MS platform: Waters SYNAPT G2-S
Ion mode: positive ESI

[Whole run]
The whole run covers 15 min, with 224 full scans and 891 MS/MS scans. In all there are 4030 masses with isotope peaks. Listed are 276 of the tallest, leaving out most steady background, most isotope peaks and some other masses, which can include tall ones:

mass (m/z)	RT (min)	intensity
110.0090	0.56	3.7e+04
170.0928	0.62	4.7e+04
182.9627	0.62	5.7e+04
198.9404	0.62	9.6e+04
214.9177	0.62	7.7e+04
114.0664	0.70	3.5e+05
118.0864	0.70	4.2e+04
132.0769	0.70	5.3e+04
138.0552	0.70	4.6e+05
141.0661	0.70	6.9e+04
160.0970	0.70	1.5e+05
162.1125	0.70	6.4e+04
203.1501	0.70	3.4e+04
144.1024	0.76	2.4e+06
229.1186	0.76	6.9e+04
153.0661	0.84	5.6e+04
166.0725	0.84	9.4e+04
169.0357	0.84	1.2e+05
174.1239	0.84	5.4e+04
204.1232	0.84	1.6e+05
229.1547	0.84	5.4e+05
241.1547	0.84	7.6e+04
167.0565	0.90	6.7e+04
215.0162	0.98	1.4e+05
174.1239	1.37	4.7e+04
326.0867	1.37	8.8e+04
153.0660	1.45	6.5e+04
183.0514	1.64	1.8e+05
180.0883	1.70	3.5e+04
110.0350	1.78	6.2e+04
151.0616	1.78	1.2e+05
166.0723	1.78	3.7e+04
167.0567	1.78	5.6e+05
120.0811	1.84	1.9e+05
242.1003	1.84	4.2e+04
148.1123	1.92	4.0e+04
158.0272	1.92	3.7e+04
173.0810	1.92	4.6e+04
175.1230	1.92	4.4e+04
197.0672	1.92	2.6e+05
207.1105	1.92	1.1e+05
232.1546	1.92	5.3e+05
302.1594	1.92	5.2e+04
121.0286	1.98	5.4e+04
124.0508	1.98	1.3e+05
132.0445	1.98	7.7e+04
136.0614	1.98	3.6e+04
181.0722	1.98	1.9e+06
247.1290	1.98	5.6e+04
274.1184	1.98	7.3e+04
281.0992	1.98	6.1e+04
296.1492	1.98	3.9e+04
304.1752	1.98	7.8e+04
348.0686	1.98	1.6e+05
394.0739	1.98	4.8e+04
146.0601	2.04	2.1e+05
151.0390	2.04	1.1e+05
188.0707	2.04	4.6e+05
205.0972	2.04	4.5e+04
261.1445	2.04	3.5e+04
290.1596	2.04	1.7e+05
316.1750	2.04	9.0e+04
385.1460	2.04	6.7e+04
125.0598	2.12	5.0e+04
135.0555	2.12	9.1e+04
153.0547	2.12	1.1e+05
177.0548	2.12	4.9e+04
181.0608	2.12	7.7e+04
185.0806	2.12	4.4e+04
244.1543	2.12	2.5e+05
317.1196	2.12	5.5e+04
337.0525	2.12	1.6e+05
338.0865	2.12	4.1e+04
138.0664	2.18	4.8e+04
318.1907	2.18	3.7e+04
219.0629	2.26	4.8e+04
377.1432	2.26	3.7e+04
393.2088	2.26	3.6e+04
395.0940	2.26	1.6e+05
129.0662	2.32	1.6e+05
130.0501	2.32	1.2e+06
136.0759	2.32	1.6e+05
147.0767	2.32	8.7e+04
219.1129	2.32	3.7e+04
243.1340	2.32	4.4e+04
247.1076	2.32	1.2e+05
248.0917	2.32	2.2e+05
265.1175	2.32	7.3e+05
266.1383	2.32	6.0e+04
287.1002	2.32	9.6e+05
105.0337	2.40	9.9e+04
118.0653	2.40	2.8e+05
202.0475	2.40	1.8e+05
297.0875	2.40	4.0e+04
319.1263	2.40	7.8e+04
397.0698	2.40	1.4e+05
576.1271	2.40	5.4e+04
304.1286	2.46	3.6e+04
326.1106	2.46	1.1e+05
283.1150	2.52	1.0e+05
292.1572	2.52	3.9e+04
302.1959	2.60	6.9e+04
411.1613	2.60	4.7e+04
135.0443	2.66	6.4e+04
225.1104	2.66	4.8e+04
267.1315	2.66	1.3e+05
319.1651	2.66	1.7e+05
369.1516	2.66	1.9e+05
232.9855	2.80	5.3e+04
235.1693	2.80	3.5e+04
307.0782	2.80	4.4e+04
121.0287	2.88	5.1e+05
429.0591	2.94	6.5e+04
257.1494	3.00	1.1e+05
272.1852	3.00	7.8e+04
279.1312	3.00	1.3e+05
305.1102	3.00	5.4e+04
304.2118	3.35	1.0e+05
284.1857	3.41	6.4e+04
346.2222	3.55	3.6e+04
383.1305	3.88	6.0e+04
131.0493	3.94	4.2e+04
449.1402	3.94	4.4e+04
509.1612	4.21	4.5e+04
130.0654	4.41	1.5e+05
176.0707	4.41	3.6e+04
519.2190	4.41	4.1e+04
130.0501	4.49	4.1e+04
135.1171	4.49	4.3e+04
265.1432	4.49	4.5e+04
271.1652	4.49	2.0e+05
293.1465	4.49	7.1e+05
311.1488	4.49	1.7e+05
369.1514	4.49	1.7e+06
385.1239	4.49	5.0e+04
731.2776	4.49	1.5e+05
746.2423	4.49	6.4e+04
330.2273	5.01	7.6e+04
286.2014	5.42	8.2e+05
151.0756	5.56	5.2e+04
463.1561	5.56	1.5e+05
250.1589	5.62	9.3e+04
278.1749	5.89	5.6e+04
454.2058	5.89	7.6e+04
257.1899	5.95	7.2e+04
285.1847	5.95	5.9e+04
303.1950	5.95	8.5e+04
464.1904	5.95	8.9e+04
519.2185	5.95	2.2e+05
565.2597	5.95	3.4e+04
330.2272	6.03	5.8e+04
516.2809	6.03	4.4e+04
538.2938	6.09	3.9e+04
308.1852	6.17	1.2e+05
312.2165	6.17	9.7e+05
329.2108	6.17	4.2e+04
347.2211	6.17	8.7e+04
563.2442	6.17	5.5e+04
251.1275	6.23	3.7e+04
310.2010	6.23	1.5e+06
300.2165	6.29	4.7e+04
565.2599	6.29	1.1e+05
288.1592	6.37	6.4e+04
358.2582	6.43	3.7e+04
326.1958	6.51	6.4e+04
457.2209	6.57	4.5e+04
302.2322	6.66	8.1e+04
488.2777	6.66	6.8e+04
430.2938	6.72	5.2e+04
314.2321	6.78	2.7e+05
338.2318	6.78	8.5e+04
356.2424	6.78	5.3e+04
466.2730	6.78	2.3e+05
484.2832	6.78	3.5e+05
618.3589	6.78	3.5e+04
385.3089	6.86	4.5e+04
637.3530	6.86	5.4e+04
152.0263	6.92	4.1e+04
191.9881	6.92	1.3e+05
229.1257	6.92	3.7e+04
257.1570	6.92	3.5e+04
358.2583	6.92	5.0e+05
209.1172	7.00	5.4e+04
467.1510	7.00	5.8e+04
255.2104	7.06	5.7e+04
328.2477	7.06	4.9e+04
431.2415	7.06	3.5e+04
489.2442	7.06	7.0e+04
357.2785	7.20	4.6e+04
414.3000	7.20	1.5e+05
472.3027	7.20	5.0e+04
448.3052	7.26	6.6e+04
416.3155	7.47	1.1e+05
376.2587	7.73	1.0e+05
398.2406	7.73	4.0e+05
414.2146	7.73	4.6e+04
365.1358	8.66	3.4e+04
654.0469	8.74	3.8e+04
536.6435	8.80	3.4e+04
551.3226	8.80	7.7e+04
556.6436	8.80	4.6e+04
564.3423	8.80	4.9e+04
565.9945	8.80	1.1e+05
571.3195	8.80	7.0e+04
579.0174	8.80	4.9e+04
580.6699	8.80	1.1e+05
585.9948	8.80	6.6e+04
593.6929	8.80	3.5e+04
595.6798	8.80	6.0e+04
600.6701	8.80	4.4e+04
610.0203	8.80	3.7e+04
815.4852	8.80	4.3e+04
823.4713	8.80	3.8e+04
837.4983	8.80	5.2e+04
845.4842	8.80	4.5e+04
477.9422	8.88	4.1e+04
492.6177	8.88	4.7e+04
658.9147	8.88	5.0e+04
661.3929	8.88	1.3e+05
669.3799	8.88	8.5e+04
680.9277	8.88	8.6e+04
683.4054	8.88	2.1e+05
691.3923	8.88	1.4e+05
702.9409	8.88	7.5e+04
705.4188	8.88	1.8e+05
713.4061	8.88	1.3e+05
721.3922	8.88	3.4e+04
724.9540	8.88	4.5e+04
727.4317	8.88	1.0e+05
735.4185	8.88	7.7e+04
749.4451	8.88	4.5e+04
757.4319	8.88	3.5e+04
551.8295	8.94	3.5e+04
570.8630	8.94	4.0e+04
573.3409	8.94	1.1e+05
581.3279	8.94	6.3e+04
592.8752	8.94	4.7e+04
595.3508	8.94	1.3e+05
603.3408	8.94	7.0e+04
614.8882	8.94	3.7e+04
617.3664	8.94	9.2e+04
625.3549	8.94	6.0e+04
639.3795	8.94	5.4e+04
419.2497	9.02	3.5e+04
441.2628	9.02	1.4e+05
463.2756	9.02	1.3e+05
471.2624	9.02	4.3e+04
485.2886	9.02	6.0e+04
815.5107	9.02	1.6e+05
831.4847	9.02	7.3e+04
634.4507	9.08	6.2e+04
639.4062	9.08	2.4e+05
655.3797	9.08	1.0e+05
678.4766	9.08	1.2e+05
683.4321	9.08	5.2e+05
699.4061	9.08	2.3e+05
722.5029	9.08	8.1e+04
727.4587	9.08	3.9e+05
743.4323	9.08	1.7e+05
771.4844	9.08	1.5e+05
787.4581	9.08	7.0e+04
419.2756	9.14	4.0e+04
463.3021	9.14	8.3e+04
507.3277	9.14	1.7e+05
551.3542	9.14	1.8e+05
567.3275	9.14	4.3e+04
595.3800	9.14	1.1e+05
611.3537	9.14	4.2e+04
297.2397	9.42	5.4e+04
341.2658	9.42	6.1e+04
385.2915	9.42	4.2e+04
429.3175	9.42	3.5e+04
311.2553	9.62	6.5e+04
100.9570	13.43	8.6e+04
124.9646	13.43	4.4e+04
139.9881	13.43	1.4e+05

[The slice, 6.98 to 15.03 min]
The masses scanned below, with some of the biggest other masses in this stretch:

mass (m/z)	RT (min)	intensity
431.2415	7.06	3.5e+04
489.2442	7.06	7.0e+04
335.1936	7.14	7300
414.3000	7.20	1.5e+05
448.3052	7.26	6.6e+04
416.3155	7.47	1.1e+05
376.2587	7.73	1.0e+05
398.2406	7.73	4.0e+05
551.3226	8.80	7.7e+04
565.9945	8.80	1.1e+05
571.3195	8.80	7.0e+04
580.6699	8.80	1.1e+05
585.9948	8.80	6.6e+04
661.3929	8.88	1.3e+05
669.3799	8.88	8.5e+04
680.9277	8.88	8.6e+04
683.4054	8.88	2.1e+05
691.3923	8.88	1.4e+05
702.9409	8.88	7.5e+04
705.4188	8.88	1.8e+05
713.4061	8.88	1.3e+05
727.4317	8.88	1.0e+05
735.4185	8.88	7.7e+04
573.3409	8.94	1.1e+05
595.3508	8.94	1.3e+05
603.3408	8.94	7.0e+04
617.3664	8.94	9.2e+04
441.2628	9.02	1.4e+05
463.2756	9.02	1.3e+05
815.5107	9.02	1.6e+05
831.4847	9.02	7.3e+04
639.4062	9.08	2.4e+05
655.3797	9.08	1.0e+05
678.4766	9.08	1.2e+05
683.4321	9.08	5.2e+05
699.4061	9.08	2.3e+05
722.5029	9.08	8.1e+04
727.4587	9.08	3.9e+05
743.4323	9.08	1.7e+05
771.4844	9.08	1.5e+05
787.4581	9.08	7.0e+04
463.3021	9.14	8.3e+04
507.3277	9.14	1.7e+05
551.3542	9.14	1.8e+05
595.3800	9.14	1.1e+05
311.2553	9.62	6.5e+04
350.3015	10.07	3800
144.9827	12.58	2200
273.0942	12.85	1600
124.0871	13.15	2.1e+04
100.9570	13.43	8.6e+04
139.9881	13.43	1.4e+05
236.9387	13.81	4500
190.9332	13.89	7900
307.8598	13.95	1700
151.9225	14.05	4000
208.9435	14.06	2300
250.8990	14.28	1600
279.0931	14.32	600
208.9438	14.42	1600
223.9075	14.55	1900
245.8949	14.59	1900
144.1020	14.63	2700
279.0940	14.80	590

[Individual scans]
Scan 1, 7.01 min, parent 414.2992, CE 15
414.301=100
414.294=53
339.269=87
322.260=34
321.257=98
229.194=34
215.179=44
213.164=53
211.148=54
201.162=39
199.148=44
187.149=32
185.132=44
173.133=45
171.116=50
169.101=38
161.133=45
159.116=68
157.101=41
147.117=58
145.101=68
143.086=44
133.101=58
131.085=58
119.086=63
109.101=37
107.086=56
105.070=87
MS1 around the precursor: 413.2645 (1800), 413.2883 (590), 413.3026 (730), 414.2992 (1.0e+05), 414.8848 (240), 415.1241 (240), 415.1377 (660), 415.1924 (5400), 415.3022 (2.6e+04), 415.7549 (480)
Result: [M+H-2H2O]+ of C26H43NO5: glycodeoxycholic acid, CC(CCC(=O)NCC(=O)O)C1CCC2C3CCC4CC(O)CCC4(C)C3CC(O)C12C, or an isomer much like it.
Chance of each structure for C26H43NO5 [M+H-2H2O]+: 45% glycodeoxycholic acid, CC(CCC(=O)NCC(=O)O)C1CCC2C3CCC4CC(O)CCC4(C)C3CC(O)C12C | 11% Glycoursodeoxycholic acid, CC(CCC(=O)NCC(=O)O)C1CCC2C3C(O)CC4CC(O)CCC4(C)C3CCC12C | 44% something else
Peaks: 105.070 C8H9+ | 107.086 C8H11+ | 109.101 C8H13+ | 119.086 C9H11+ | 131.085 C10H11+ | 133.101 C10H13+ | 143.086 C11H11+ | 145.101 C11H13+ | 147.117 C11H15+ | 157.101 C12H13+ | 159.116 C12H15+ | 161.133 C12H17+ | 169.101 C13H13+ | 171.116 C13H15+ | 173.133 C13H17+ | 185.132 C14H17+ | 187.149 C14H19+ | 199.148 C15H19+ | 201.162 C15H21+ | 211.148 C16H19+ | 213.164 C16H21+ | 215.179 C16H23+ (loss of C10H17NO3) | 229.194 C17H25+ (loss of C9H15NO3) | 321.257 C24H33+ (loss of C2H7NO3) | 339.269 C24H35O+ (loss of C2H5NO2) | 414.301 precursor

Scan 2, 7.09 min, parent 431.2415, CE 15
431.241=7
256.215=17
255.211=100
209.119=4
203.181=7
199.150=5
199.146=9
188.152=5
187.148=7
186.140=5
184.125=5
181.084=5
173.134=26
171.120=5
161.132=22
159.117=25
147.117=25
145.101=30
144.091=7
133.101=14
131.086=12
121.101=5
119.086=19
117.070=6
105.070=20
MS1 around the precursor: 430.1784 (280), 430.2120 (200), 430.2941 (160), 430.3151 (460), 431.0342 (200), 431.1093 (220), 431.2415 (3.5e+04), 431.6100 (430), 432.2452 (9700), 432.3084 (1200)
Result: Composition C25H35O6+; not identified further. Class: Steroids and steroid derivatives.
Peaks: 105.070 C8H9+ | 117.070 C9H9+ | 119.086 C9H11+ | 121.101 C9H13+ | 131.086 C10H11+ | 133.101 C10H13+ | 145.101 C11H13+ | 147.117 C11H15+ | 159.117 C12H15+ | 161.132 C12H17+ | 187.148 C14H19+ | 199.150 C15H19+ | 203.181 C15H23+ | 209.119 C12H17O3+ | 255.211 C19H27+ (loss of C6H8O6) | 431.241 precursor

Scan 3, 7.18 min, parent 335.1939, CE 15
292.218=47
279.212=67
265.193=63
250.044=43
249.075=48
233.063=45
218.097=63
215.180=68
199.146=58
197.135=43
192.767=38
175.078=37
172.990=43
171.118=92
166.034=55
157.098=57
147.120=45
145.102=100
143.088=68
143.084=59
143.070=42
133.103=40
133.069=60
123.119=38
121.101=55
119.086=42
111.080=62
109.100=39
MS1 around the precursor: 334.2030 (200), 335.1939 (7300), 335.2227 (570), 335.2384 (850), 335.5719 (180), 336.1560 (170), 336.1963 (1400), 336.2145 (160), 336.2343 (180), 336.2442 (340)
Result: Small ions: 119.086 C9H11+.

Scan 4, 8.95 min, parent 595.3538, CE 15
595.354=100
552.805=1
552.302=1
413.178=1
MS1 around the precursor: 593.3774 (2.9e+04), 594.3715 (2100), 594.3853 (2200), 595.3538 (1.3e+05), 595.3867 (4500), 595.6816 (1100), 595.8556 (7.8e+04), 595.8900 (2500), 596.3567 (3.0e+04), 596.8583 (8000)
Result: Reads as multiply charged ion. This ion alone may not settle the call.

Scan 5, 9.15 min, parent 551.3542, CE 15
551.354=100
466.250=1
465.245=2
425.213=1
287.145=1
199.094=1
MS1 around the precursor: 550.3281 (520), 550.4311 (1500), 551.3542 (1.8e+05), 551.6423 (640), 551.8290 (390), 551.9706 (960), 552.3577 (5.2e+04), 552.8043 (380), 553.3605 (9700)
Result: C29H52NaO8+; most likely C29H52O8 as [M+Na]+. No structure assigned. Class: Benzene and substituted derivatives.
Chance of each structure for C29H52O8 [M+Na]+: 48% CCCCCCC(C)(C)c1ccc(OCCOCCOCCOCCOCCOCCOCCO)cc1 | 3% CCC(C)(C)CC(C)(C)c1ccc(OCCOCCOCCOCCOCCOCCOCCO)cc1 (in silico) | 49% something else
Peaks: 199.094 C8H16NaO4+ | 425.213 C20H34NaO8+ (loss of C9H18) | 465.245 C23H38NaO8+ (loss of C6H14) | 551.354 precursor

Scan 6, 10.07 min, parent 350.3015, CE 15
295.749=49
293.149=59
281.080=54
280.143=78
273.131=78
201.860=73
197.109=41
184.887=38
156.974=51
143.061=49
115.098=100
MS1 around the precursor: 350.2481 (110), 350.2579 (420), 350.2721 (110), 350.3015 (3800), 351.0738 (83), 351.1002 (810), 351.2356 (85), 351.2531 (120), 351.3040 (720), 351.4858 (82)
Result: Best ion formula, uncertain: C20H41NNaO2+. This ion alone may not settle the call. Some main peaks are unassigned, so the spectrum may be mixed.

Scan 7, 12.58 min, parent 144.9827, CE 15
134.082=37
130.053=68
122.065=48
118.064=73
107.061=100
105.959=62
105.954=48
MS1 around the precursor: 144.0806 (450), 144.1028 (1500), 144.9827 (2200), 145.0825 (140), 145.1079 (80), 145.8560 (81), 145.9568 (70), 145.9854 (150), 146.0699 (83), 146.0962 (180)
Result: Best ion formula, uncertain: C5H2N2NaS+. Some main peaks are unassigned, so the spectrum may be mixed.

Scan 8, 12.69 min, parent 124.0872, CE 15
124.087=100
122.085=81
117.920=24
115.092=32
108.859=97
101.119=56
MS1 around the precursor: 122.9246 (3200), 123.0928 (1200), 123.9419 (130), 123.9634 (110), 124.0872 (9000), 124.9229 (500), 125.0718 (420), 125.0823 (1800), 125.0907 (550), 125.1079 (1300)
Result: Composition C6H10N3+; not identified further. A better scan would help confirm this. Some main peaks are unassigned, so the spectrum may be mixed.

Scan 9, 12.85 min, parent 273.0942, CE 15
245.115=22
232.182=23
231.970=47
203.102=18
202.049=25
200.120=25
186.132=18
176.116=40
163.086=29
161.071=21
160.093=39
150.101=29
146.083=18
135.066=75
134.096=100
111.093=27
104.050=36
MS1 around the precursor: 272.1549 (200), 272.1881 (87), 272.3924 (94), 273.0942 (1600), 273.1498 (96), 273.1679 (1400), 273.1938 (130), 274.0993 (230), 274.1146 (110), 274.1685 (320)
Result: Small ions: 111.093 C6H11N2+, 104.050 C7H6N+. The spectrum may be mixed.

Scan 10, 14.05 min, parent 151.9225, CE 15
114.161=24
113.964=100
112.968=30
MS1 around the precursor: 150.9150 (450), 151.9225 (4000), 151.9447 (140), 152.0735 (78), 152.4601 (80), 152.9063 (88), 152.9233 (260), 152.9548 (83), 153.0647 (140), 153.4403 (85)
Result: Reads as inorganic or metal-containing ion. A better scan would help confirm this.

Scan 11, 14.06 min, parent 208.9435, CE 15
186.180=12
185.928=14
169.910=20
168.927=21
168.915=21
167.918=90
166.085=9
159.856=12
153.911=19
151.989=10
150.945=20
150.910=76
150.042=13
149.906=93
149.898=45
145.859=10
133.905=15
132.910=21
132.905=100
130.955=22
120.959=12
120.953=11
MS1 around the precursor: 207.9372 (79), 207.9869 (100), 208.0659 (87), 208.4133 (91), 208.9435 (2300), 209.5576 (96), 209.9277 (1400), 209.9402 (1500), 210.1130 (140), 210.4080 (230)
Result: Reads as inorganic or metal-containing ion. A better scan would help confirm this.

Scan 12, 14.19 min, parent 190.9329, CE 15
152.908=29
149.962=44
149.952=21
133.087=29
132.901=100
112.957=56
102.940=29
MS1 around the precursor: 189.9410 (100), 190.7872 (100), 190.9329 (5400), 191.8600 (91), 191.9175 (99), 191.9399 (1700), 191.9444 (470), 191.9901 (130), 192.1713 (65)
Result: Reads as inorganic or metal-containing ion. A better scan would help confirm this.

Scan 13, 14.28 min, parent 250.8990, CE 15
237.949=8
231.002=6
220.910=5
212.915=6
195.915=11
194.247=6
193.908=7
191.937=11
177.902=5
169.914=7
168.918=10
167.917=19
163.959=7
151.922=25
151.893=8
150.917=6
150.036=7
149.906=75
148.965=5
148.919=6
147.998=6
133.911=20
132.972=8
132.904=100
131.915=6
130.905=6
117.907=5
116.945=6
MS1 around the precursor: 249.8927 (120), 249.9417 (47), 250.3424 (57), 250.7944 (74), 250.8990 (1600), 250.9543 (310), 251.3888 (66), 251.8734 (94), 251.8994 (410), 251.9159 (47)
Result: Reads as inorganic or metal-containing ion. A better scan would help confirm this.

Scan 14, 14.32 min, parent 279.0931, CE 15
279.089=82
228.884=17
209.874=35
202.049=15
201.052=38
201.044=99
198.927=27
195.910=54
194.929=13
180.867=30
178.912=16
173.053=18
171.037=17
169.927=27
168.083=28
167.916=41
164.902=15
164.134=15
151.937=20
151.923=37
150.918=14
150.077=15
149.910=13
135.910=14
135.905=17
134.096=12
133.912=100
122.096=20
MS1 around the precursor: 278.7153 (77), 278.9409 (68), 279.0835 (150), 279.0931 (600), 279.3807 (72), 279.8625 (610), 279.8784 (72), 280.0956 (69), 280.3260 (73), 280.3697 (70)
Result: Best ion formula, uncertain: C18H16OP+. Some main peaks are unassigned, so the spectrum may be mixed. The spectrum may be mixed.

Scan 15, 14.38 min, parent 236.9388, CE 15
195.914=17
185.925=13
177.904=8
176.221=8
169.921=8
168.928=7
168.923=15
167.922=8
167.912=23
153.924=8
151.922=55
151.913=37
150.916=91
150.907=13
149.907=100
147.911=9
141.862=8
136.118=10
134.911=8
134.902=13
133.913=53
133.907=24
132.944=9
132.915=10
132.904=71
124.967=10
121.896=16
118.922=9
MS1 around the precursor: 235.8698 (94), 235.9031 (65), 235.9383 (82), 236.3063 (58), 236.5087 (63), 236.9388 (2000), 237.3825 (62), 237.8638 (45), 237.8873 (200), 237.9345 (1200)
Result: Reads as inorganic or metal-containing ion.

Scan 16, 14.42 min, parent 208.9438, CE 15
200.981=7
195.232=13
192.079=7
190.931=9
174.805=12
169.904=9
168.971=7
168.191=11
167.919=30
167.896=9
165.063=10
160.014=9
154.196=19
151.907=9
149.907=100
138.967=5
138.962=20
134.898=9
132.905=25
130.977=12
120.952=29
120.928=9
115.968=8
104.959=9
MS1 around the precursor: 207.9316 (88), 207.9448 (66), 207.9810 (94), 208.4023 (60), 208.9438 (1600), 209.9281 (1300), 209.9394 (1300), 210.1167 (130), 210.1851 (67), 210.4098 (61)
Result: Reads as inorganic or metal-containing ion. A better scan would help confirm this.

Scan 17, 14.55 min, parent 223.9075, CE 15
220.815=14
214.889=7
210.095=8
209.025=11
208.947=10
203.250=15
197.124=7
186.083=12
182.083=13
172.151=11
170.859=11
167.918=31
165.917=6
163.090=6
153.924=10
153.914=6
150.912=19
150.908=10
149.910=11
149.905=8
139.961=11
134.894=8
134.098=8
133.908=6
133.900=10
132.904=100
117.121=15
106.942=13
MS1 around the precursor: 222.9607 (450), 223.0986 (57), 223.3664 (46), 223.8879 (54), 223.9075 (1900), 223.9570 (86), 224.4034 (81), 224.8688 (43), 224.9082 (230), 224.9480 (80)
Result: Reads as inorganic or metal-containing ion. A better scan would help confirm this.

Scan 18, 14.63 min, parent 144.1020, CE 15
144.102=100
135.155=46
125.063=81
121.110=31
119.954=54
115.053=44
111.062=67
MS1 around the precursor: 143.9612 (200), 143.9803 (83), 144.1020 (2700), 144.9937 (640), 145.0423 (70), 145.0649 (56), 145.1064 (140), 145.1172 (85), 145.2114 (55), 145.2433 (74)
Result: Best ion formula, uncertain: C7H14NO2+. Some main peaks are unassigned, so the spectrum may be mixed.

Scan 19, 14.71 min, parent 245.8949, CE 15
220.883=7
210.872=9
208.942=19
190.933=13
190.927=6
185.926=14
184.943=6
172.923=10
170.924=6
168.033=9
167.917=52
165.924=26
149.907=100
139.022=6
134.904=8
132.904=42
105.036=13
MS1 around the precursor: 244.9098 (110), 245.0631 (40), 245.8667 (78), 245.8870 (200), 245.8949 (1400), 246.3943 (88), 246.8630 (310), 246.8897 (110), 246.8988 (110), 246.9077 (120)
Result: Reads as inorganic or metal-containing ion.

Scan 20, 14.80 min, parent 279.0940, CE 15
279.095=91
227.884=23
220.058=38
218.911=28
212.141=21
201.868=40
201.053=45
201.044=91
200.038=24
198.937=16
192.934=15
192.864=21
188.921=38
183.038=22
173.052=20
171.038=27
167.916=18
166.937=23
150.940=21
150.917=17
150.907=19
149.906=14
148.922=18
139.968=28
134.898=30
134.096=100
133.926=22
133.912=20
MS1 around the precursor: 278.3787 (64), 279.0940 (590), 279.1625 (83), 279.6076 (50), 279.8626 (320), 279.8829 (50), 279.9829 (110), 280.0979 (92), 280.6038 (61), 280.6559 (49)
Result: Composition C18H16OP+; not identified further. A better scan would help confirm this. Some main peaks are unassigned, so the spectrum may be mixed.

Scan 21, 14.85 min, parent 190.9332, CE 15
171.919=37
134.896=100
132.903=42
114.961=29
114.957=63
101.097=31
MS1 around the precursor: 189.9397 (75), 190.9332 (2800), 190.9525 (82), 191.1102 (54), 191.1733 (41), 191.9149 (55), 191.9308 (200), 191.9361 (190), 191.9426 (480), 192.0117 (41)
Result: Reads as inorganic or metal-containing ion. A better scan would help confirm this.

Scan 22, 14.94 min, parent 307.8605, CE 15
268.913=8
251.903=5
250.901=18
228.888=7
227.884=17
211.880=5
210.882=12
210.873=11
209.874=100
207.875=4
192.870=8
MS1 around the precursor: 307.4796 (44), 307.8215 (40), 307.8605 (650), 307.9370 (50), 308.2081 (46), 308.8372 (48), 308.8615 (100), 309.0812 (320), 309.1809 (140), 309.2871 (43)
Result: Reads as inorganic or metal-containing ion.

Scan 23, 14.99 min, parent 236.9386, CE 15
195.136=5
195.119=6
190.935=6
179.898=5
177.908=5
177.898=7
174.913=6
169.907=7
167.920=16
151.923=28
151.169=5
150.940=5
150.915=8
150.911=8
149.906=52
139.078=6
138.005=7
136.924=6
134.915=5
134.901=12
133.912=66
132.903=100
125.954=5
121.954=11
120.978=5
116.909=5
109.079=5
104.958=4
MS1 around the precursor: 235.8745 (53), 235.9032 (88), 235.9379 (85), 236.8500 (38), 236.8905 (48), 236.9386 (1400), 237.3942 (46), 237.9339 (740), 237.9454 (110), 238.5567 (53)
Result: Reads as inorganic or metal-containing ion.

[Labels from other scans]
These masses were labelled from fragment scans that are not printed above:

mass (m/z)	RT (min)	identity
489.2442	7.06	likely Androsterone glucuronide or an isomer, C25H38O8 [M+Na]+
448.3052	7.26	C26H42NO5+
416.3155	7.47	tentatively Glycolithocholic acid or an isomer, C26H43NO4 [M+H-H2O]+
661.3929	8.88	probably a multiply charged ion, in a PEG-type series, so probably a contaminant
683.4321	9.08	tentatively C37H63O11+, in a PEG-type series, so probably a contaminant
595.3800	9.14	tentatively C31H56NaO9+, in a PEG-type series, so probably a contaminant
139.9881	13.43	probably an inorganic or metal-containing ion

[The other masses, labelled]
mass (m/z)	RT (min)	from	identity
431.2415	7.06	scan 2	C25H35O6+
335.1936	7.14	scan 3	not assigned
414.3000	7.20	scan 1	glycodeoxycholic acid or an isomer, C26H43NO5 [M+H-2H2O]+
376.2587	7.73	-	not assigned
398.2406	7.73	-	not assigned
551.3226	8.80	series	likely a PEG-type polymer or detergent, in a series with steps of C2H4O
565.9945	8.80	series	likely a PEG-type polymer or detergent, in a series with steps of C2H4O
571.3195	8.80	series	likely a PEG-type polymer or detergent, in a series with steps of C2H4O
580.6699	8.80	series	likely a PEG-type polymer or detergent, in a series with steps of C2H4O
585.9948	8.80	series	likely a PEG-type polymer or detergent, in a series with steps of C2H4O
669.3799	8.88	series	likely a PEG-type polymer or detergent, in a series with steps of C2H4O
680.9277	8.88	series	likely a PEG-type polymer or detergent, in a series with steps of C2H4O
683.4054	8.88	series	likely a PEG-type polymer or detergent, in a series with steps of C2H4O
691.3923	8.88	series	likely a PEG-type polymer or detergent, in a series with steps of C2H4O
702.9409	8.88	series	likely a PEG-type polymer or detergent, in a series with steps of C2H4O
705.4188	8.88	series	likely a PEG-type polymer or detergent, in a series with steps of C2H4O
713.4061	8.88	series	likely a PEG-type polymer or detergent, in a series with steps of C2H4O
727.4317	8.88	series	likely a PEG-type polymer or detergent, in a series with steps of C2H4O
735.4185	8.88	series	likely a PEG-type polymer or detergent, in a series with steps of C2H4O
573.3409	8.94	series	likely a PEG-type polymer or detergent, in a series with steps of C2H4O
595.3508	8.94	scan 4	probably a multiply charged ion, in a PEG-type series, so probably a contaminant
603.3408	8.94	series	likely a PEG-type polymer or detergent, in a series with steps of C2H4O
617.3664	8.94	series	likely a PEG-type polymer or detergent, in a series with steps of C2H4O
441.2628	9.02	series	likely a PEG-type polymer or detergent, in a series with steps of C2H4O
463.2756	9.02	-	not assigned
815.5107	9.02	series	likely a PEG-type polymer or detergent, in a series with steps of C2H4O
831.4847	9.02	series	likely a PEG-type polymer or detergent, in a series with steps of C2H4O
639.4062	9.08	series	likely a PEG-type polymer or detergent, in a series with steps of C2H4O
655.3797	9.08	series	likely a PEG-type polymer or detergent, in a series with steps of C2H4O
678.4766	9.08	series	likely a PEG-type polymer or detergent, in a series with steps of C2H4O
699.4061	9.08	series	likely a PEG-type polymer or detergent, in a series with steps of C2H4O
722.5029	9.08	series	likely a PEG-type polymer or detergent, in a series with steps of C2H4O
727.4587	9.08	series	likely a PEG-type polymer or detergent, in a series with steps of C2H4O
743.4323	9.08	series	likely a PEG-type polymer or detergent, in a series with steps of C2H4O
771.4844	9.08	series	likely a PEG-type polymer or detergent, in a series with steps of C2H4O
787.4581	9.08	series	likely a PEG-type polymer or detergent, in a series with steps of C2H4O
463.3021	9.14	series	likely a PEG-type polymer or detergent, in a series with steps of C2H4O
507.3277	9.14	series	likely a PEG-type polymer or detergent, in a series with steps of C2H4O
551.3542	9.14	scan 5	probably C29H52O8 [M+Na]+, in a PEG-type series, so probably a contaminant
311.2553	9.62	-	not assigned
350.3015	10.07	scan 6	tentatively C20H41NNaO2+ (the spectrum may be mixed)
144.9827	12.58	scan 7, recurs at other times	tentatively C5H2N2NaS+ (the spectrum may be mixed) (perhaps background, or a peak's tail)
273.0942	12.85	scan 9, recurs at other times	not assigned (perhaps background, or a peak's tail)
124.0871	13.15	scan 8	probably C6H10N3+ (the spectrum may be mixed)
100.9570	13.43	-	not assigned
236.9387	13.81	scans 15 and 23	probably an inorganic or metal-containing ion
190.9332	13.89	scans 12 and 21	probably an inorganic or metal-containing ion
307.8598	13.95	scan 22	probably an inorganic or metal-containing ion
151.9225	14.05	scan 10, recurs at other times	probably an inorganic or metal-containing ion (perhaps background, or a peak's tail)
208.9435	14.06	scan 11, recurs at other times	probably an inorganic or metal-containing ion (perhaps background, or a peak's tail)
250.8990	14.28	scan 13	probably an inorganic or metal-containing ion
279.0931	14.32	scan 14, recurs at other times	tentatively C18H16OP+ (the spectrum may be mixed) (perhaps background, or a peak's tail)
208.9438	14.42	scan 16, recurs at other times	probably an inorganic or metal-containing ion (perhaps background, or a peak's tail)
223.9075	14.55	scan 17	probably an inorganic or metal-containing ion
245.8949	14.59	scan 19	probably an inorganic or metal-containing ion
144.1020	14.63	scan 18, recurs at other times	tentatively C7H14NO2+ (the spectrum may be mixed) (perhaps background, or a peak's tail)
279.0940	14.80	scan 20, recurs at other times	probably C18H16OP+ (the spectrum may be mixed) (perhaps background, or a peak's tail)